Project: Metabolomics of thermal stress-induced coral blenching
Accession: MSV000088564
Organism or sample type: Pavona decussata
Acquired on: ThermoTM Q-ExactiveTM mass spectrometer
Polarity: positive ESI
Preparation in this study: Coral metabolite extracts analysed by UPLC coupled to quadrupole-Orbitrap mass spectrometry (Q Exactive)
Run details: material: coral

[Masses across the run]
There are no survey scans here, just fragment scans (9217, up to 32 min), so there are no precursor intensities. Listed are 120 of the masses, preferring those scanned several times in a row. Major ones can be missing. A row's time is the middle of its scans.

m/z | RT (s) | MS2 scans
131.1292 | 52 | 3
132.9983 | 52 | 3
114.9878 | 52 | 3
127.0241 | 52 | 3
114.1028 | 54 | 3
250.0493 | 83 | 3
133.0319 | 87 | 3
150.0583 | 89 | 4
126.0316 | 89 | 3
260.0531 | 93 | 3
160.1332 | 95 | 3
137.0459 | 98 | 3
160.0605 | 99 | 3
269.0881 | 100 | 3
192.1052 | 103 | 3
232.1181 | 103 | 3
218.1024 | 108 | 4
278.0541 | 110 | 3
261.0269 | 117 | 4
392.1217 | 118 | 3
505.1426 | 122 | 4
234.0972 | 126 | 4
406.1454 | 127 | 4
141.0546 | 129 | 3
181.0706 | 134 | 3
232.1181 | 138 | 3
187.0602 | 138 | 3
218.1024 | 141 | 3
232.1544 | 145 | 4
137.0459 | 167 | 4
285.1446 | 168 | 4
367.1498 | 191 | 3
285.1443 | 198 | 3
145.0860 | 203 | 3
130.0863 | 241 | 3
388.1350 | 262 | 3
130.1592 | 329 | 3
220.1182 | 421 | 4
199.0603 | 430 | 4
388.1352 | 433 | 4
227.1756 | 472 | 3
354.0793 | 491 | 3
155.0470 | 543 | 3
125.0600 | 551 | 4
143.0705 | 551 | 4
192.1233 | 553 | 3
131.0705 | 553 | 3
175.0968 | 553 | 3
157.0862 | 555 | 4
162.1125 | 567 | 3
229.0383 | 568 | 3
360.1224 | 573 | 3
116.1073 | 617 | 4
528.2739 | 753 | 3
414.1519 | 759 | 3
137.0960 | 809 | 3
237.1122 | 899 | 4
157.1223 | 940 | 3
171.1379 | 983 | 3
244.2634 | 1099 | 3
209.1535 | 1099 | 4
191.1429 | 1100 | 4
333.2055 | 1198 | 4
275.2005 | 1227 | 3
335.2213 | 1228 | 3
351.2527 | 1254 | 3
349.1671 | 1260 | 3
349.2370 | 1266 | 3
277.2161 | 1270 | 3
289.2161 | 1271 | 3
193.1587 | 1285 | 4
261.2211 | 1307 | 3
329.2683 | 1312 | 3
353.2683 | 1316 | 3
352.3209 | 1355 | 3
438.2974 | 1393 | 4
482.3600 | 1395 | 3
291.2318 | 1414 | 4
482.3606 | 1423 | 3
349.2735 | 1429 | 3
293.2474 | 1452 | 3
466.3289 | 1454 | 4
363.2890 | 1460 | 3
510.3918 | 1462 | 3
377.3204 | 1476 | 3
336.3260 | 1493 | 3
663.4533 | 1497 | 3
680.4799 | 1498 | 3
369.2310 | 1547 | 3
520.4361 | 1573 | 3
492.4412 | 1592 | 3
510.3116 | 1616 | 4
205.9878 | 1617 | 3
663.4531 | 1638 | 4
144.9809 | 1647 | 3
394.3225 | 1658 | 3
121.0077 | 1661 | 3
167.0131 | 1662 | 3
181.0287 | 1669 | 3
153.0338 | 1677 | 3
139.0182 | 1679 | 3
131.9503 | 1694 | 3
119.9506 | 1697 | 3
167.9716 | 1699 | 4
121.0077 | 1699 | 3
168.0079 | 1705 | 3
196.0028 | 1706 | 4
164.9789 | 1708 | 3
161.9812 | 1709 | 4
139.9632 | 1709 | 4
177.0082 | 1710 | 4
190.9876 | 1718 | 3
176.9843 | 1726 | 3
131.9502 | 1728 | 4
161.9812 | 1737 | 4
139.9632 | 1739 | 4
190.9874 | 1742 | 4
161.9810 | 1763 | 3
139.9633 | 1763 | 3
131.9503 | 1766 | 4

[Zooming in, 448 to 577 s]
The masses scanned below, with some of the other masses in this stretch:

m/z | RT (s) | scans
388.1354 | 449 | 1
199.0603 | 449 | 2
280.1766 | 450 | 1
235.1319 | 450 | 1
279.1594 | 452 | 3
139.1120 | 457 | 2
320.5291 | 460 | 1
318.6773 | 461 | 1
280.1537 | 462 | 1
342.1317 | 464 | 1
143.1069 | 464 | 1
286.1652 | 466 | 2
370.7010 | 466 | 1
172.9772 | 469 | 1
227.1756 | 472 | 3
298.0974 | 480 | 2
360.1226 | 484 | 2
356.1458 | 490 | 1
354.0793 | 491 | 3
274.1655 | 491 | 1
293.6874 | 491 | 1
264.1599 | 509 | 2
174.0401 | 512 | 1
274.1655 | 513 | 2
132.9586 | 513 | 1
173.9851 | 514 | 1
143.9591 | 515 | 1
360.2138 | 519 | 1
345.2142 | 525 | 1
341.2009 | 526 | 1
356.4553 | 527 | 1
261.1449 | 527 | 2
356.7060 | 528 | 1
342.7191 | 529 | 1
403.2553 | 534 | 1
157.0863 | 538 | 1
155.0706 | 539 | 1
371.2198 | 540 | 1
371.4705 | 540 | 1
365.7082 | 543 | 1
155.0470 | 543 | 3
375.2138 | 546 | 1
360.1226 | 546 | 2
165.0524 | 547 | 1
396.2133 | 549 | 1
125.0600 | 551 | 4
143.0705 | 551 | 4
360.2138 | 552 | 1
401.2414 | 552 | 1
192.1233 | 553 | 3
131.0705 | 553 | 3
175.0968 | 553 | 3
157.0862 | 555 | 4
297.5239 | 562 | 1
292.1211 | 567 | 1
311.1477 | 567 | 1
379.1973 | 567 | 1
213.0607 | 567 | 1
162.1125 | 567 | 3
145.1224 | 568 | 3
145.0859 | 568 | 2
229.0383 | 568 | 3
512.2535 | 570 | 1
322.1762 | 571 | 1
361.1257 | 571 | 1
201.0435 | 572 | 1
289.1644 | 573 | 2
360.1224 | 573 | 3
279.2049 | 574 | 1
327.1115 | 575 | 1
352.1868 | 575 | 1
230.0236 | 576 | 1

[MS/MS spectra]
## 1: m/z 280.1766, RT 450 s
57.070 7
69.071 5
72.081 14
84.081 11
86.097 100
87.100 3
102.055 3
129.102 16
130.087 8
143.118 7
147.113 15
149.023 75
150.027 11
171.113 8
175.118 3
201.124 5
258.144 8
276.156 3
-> Fragments with one fitting formula: 171.113 C8H15N2O2+, 147.113 C6H15N2O2+, 143.118 C7H15N2O+, 130.087 C6H12NO2+, 129.102 C6H13N2O+, 86.097 C5H12N+, 84.081 C5H10N+, 72.081 C4H10N+, 57.070 C4H9+. Commonly read as 86.097 (leucine or isoleucine immonium), though other structures fit.

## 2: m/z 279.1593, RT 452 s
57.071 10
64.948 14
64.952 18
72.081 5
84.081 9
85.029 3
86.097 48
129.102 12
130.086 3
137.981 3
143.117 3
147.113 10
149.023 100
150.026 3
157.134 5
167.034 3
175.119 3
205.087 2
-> Fragments with one fitting formula: 157.134 C8H17N2O+, 147.113 C6H15N2O2+, 129.102 C6H13N2O+, 86.097 C5H12N+, 84.081 C5H10N+, 72.081 C4H10N+, 57.071 C4H9+. Commonly read as 86.097 (leucine or isoleucine immonium), though other structures fit.

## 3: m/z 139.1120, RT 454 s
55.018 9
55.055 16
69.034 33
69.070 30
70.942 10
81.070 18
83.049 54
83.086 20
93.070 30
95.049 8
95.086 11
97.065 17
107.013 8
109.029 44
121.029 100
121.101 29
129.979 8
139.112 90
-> Ion formula C9H15O+; adduct and structure open.
Peak assignments: 55.018 C3H3O+; 55.055 C4H7+; 69.034 C4H5O+; 69.070 C5H9+; 81.070 C6H9+; 83.049 C5H7O+; 83.086 C6H11+; 93.070 C7H9+; 95.049 C6H7O+; 95.086 C7H11+; 97.065 C6H9O+; 121.101 C9H13+; 139.112 C9H15O+ (precursor)

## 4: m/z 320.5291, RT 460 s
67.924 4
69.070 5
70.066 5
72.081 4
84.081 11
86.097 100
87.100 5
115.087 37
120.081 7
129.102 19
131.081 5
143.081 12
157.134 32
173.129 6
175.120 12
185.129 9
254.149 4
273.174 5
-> Fragments with one fitting formula: 120.081 C8H10N+, 115.087 C5H11N2O+, 86.097 C5H12N+, 84.081 C5H10N+. Commonly read as 86.097 (leucine or isoleucine immonium), though other structures fit.

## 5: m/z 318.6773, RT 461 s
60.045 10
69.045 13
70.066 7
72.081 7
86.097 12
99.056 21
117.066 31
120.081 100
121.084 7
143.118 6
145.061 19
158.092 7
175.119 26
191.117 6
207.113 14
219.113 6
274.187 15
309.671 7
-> Fragments with one fitting formula: 117.066 C4H9N2O2+, 99.056 C4H7N2O+, 86.097 C5H12N+, 72.081 C4H10N+, 70.066 C4H8N+, 69.045 C3H5N2+, 60.045 C2H6NO+.

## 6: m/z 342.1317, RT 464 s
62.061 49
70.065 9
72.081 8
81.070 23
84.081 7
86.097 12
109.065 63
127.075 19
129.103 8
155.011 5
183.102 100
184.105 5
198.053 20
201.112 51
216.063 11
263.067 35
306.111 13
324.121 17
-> Losses from the precursor: 2 H2O to 306.111, C2H8NO4P to 201.112. Tentative formulas, best first: C12H25NO8P+, score 0.78. Top candidate: [M+H]+ of C12H24NO8P. Under C12H25NO8P+: assigned ions: 324.121 C12H23NO7P+, 306.111 C12H21NO6P+, 216.063 C5H15NO6P+, 201.112 C10H17O4+, 198.053 C5H13NO5P+, 183.102 C10H15O3+, 155.011 C3H8O5P+, 127.075 C7H11O2+, 109.065 C7H9O+, 86.097 C5H12N+, 84.081 C5H10N+, 81.070 C6H9+, 72.081 C4H10N+, 70.065 C4H8N+, 62.061 C2H8NO+.

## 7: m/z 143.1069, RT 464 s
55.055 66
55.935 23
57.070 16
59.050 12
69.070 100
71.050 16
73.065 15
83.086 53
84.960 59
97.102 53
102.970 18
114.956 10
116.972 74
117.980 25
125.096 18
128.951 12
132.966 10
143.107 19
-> C8H15O2+; most likely C8H14O2 as [M+H]+. No structure assigned.
Peak assignments: 55.055 C4H7+; 57.070 C4H9+; 59.050 C3H7O+; 69.070 C5H9+; 71.050 C4H7O+; 73.065 C4H9O+; 83.086 C6H11+; 97.102 C7H13+; 125.096 C8H13O+; 143.107 C8H15O2+ (precursor)

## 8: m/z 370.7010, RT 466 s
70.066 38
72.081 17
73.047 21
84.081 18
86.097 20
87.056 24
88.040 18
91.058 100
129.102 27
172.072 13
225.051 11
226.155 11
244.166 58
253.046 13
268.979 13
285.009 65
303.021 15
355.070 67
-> Fragments with one fitting formula: 88.040 C3H6NO2+, 87.056 C3H7N2O+, 86.097 C5H12N+, 84.081 C5H10N+, 72.081 C4H10N+, 70.066 C4H8N+. Commonly read as 86.097 (leucine or isoleucine immonium), 84.081 (lysine or pipecolate immonium), 70.066 (proline immonium), though other structures fit.

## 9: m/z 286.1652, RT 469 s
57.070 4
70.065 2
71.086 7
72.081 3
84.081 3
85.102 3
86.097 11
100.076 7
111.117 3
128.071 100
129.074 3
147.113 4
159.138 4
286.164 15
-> Best ion formula, uncertain: C14H24NO5+. The call may need more than this one scan.
Peak assignments: 71.086 C5H11+; 86.097 C5H12N+; 100.076 C5H10NO+; 128.071 C6H10NO2+; 286.164 C14H24NO5+ (precursor)

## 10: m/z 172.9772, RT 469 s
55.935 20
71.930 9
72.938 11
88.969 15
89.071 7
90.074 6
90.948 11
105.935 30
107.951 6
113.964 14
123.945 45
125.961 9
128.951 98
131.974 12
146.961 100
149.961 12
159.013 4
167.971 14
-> Likely inorganic or metal-containing ion.

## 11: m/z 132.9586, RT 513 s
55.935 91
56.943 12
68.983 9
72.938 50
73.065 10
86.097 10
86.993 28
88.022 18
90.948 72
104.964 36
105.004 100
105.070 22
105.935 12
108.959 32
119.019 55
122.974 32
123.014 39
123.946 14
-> Likely inorganic or metal-containing ion.

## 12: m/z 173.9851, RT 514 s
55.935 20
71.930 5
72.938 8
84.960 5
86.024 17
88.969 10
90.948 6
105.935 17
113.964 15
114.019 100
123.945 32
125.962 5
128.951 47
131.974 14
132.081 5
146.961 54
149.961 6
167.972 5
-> Likely inorganic or metal-containing ion.

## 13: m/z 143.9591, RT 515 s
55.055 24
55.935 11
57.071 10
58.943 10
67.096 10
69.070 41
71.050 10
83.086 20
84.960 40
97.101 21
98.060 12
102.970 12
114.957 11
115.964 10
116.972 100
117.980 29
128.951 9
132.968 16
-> Likely inorganic or metal-containing ion.

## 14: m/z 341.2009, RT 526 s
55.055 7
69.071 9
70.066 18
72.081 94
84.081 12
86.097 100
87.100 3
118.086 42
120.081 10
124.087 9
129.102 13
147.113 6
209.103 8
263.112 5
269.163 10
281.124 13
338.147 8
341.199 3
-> Fragments with one fitting formula: 147.113 C6H15N2O2+, 124.087 C6H10N3+, 120.081 C8H10N+, 118.086 C5H12NO2+, 86.097 C5H12N+, 84.081 C5H10N+, 72.081 C4H10N+, 70.066 C4H8N+, 69.071 C5H9+, 55.055 C4H7+. Commonly read as 86.097 (leucine or isoleucine immonium), 70.066 (proline immonium), though other structures fit. Tentative formulas, best first: C16H29N4O2S+, score 0.12.

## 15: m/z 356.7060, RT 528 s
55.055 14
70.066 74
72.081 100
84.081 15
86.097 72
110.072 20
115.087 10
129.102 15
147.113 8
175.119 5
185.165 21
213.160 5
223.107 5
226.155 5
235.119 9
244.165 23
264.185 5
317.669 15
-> Fragments with one fitting formula: 147.113 C6H15N2O2+, 129.102 C6H13N2O+, 115.087 C5H11N2O+, 110.072 C5H8N3+, 86.097 C5H12N+, 84.081 C5H10N+, 72.081 C4H10N+, 70.066 C4H8N+, 55.055 C4H7+. Commonly read as 110.072 (histidine immonium), 86.097 (leucine or isoleucine immonium), 70.066 (proline immonium), though other structures fit.

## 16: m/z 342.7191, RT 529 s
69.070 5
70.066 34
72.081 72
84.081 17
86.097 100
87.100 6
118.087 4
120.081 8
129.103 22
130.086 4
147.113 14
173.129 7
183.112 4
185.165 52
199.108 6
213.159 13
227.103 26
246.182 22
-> Fragments with one fitting formula: 129.103 C6H13N2O+, 120.081 C8H10N+, 86.097 C5H12N+, 84.081 C5H10N+, 72.081 C4H10N+, 70.066 C4H8N+. Commonly read as 86.097 (leucine or isoleucine immonium), 84.081 (lysine or pipecolate immonium), 70.066 (proline immonium), though other structures fit.

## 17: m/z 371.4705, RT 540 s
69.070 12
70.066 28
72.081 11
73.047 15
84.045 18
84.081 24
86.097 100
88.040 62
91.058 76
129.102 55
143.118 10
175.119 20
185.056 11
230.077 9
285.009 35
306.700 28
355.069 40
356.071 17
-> Fragments with one fitting formula: 129.102 C6H13N2O+, 88.040 C3H6NO2+, 86.097 C5H12N+, 84.081 C5H10N+, 84.045 C4H6NO+, 72.081 C4H10N+, 70.066 C4H8N+, 69.070 C5H9+. Commonly read as 86.097 (leucine or isoleucine immonium), 84.081 (lysine or pipecolate immonium), 84.045 (glutamate or glutamine fragment), though other structures fit.

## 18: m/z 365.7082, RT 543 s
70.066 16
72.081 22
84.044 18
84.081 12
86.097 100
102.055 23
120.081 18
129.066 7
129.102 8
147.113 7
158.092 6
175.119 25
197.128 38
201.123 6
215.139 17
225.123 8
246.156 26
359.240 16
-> Fragments with one fitting formula: 147.113 C6H15N2O2+, 129.066 C5H9N2O2+, 120.081 C8H10N+, 102.055 C4H8NO2+, 86.097 C5H12N+, 84.081 C5H10N+, 84.044 C4H6NO+, 72.081 C4H10N+, 70.066 C4H8N+. Commonly read as 120.081 (phenylalanine immonium), 86.097 (leucine or isoleucine immonium), 84.044 (glutamate or glutamine fragment), though other structures fit.

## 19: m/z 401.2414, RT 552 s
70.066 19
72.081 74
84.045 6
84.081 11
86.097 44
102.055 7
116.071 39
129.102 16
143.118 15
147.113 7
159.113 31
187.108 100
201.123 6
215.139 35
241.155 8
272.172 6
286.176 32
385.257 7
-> C18H33N4O6+; most likely C18H32N4O6 as [M+H]+. No structure assigned.
Peak assignments: 70.066 C4H8N+; 72.081 C4H10N+; 84.045 C4H6NO+; 84.081 C5H10N+; 86.097 C5H12N+; 102.055 C4H8NO2+; 116.071 C5H10NO2+; 129.102 C6H13N2O+; 143.118 C7H15N2O+; 147.113 C6H15N2O2+; 159.113 C7H15N2O2+; 187.108 C8H15N2O3+; 201.123 C9H17N2O3+; 215.139 C10H19N2O3+; 241.155 C12H21N2O3+; 286.176 C13H24N3O4+

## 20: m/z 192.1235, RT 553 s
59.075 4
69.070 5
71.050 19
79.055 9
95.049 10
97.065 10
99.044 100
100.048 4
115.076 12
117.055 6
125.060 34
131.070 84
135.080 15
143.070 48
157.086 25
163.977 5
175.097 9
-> C8H18NO4+; most likely C8H14O4 as [M+NH4]+. No structure assigned.
Possible structures for C8H14O4 [M+NH4]+ (probability): methyl 3-(2-methyl-1,3-dioxolan-2-yl)propanoate, COC(=O)CCC1(C)OCCO1, p=0.06; methyl 4-[(2S,3S)-3-(hydroxymethyl)oxiran-2-yl]butanoate, COC(=O)CCCC1OC1CO, p=0.04; none of these, p=0.90
Peak assignments: 69.070 C5H9+; 71.050 C4H7O+; 79.055 C6H7+; 95.049 C6H7O+; 97.065 C6H9O+; 99.044 C5H7O2+; 115.076 C6H11O2+; 117.055 C5H9O3+; 125.060 C7H9O2+; 131.070 C6H11O3+; 143.070 C7H11O3+; 157.086 C8H13O3+; 175.097 C8H15O4+

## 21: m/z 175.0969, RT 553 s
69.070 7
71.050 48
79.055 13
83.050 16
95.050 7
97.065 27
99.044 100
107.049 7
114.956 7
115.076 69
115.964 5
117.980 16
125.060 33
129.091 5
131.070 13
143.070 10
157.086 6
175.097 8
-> Appears at about the same time as scan 20, and together they fit one molecule, C8H14O4, as [M+NH4]+ there and [M+H]+ here. So this ion is probably C8H15O4+.
Peak assignments: 69.070 C5H9+; 71.050 C4H7O+; 79.055 C6H7+; 83.050 C5H7O+; 95.050 C6H7O+; 97.065 C6H9O+; 99.044 C5H7O2+; 107.049 C7H7O+; 115.076 C6H11O2+; 125.060 C7H9O2+; 129.091 C7H13O2+; 131.070 C6H11O3+; 143.070 C7H11O3+; 157.086 C8H13O3+; 175.097 C8H15O4+ (precursor)

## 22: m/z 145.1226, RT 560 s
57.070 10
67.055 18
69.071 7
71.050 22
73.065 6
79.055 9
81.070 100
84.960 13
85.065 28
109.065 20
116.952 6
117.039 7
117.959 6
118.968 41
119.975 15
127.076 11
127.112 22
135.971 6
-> C8H17O2+; most likely C8H16O2 as [M+H]+. No structure assigned.
Peak assignments: 57.070 C4H9+; 67.055 C5H7+; 69.071 C5H9+; 71.050 C4H7O+; 73.065 C4H9O+; 79.055 C6H7+; 81.070 C6H9+; 85.065 C5H9O+; 127.112 C8H15O+

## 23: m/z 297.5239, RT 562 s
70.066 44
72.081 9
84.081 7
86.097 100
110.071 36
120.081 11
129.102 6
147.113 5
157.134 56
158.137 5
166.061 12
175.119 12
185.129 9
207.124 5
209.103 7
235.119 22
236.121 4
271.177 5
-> Fragments with one fitting formula: 86.097 C5H12N+, 84.081 C5H10N+, 72.081 C4H10N+, 70.066 C4H8N+. Commonly read as 86.097 (leucine or isoleucine immonium), 70.066 (proline immonium), though other structures fit.

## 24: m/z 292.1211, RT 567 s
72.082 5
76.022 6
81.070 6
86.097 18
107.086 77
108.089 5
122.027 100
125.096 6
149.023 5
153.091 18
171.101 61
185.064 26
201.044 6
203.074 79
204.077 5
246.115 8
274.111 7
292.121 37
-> C12H22NO5S+; most likely C12H21NO5S as [M+H]+. No structure assigned.
Peak assignments: 72.082 C4H10N+; 76.022 C2H6NS+; 81.070 C6H9+; 86.097 C5H12N+; 107.086 C8H11+; 122.027 C3H8NO2S+; 125.096 C8H13O+; 149.023 C8H5O3+; 153.091 C9H13O2+; 171.101 C9H15O3+; 185.064 C9H13O2S+; 203.074 C9H15O3S+; 274.111 C12H20NO4S+; 292.121 C12H22NO5S+ (precursor)

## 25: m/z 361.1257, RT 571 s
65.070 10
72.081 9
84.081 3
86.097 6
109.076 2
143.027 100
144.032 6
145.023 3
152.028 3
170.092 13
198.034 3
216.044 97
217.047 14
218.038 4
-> Fragments with one fitting formula: 170.092 C7H12N3O2+, 86.097 C5H12N+, 72.081 C4H10N+.

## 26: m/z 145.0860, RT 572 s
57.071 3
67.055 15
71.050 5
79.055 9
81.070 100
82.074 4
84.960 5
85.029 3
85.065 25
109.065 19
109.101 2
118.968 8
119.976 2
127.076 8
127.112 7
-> C7H13O3+; most likely C7H12O3 as [M+H]+. No structure assigned.
Peak assignments: 67.055 C5H7+; 71.050 C4H7O+; 79.055 C6H7+; 81.070 C6H9+; 85.065 C5H9O+; 109.065 C7H9O+; 127.076 C7H11O2+

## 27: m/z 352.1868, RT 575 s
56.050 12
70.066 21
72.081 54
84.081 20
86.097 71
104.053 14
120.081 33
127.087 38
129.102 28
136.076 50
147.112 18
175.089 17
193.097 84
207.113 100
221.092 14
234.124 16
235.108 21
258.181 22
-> C17H26N3O5+; most likely C17H25N3O5 as [M+H]+. No structure assigned.
Peak assignments: 56.050 C3H6N+; 70.066 C4H8N+; 72.081 C4H10N+; 84.081 C5H10N+; 86.097 C5H12N+; 120.081 C8H10N+; 127.087 C6H11N2O+; 129.102 C6H13N2O+; 136.076 C8H10NO+; 147.112 C6H15N2O2+; 193.097 C10H13N2O2+; 207.113 C11H15N2O2+; 221.092 C11H13N2O3+; 234.124 C12H16N3O2+; 235.108 C12H15N2O3+

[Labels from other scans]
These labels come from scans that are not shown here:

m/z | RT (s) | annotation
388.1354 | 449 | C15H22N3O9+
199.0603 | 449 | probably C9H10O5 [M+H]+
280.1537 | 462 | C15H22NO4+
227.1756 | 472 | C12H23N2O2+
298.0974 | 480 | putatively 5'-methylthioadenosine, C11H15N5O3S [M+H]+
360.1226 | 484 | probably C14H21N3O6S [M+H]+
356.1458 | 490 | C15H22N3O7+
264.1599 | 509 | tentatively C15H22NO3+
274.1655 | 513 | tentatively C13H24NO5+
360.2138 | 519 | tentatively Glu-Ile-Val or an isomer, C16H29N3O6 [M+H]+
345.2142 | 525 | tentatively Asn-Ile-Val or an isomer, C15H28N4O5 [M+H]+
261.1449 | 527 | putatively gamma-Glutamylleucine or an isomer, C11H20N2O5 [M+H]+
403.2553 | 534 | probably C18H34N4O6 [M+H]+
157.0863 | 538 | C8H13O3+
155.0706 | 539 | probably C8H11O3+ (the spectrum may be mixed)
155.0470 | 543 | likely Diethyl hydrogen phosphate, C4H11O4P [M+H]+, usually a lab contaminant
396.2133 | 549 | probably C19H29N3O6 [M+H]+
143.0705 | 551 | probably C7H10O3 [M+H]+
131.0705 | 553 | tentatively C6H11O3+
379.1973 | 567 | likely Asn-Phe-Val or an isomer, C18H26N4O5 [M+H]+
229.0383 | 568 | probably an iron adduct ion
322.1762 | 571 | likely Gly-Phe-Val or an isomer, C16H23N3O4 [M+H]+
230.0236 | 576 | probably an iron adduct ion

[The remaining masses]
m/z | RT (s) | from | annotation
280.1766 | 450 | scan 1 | unlabelled
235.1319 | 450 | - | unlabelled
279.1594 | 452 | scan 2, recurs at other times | unlabelled (perhaps background, or a peak's tail)
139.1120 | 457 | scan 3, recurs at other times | C9H15O+ (perhaps background, or a peak's tail)
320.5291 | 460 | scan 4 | unlabelled
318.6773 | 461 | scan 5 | unlabelled
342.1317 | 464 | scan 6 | unlabelled
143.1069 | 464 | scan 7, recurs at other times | probably C8H14O2 [M+H]+ (perhaps background, or a peak's tail)
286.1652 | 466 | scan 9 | tentatively C14H24NO5+
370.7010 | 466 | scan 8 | unlabelled
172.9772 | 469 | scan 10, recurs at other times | probably an inorganic or metal-containing ion (perhaps background, or a peak's tail)
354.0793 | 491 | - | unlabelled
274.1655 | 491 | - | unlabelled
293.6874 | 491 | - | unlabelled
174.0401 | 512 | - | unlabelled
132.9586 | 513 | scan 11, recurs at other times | probably an inorganic or metal-containing ion (perhaps background, or a peak's tail)
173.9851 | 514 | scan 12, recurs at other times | probably an inorganic or metal-containing ion (perhaps background, or a peak's tail)
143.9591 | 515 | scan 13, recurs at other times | probably an inorganic or metal-containing ion (perhaps background, or a peak's tail)
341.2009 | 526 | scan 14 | unlabelled
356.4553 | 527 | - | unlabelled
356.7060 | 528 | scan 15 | unlabelled
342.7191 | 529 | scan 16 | unlabelled
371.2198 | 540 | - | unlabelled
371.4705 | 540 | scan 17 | unlabelled
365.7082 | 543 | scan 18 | unlabelled
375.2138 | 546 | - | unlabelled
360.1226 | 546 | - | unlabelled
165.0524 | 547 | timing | probably [M+Na]+ of the molecule that gives 143.0705 (C7H10O3)
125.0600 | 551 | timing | probably [M+H-H2O]+ of the molecule that gives 143.0705 (C7H10O3)
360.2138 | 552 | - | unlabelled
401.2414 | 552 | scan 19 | probably C18H32N4O6 [M+H]+
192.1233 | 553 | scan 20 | probably C8H14O4 [M+NH4]+
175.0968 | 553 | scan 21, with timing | probably [M+H]+ of the molecule that gives 192.1233 (C8H14O4)
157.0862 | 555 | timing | probably [M+H-H2O]+ of the molecule that gives 192.1233 (C8H14O4)
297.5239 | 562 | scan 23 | unlabelled
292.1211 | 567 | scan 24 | probably C12H21NO5S [M+H]+
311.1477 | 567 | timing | probably [2M+Na]+ of the molecule that gives 145.0859 (C7H12O3)
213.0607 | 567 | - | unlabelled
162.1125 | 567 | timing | probably [M+NH4]+ of the molecule that gives 145.0859 (C7H12O3)
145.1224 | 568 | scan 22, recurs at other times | probably C8H16O2 [M+H]+ (perhaps background, or a peak's tail)
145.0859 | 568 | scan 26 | probably C7H12O3 [M+H]+
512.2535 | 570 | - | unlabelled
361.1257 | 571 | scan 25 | unlabelled
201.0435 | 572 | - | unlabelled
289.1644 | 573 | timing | probably [2M+H]+ of the molecule that gives 145.0859 (C7H12O3)
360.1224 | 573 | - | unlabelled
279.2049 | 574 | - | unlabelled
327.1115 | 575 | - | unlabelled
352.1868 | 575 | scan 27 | probably C17H25N3O5 [M+H]+

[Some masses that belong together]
- At 551 s, 3 masses probably come from one molecule, C7H10O3: 143.0705 [M+H]+, 165.0524 [M+Na]+ and 125.0600 [M+H-H2O]+.
- At 553 s, 3 masses probably come from one molecule, C8H14O4: 192.1233 [M+NH4]+, 175.0968 [M+H]+ and 157.0862 [M+H-H2O]+.
- At 568 s, 4 masses probably come from one molecule, C7H12O3: 145.0859 [M+H]+, 162.1125 [M+NH4]+, 289.1644 [2M+H]+ and 311.1477 [2M+Na]+.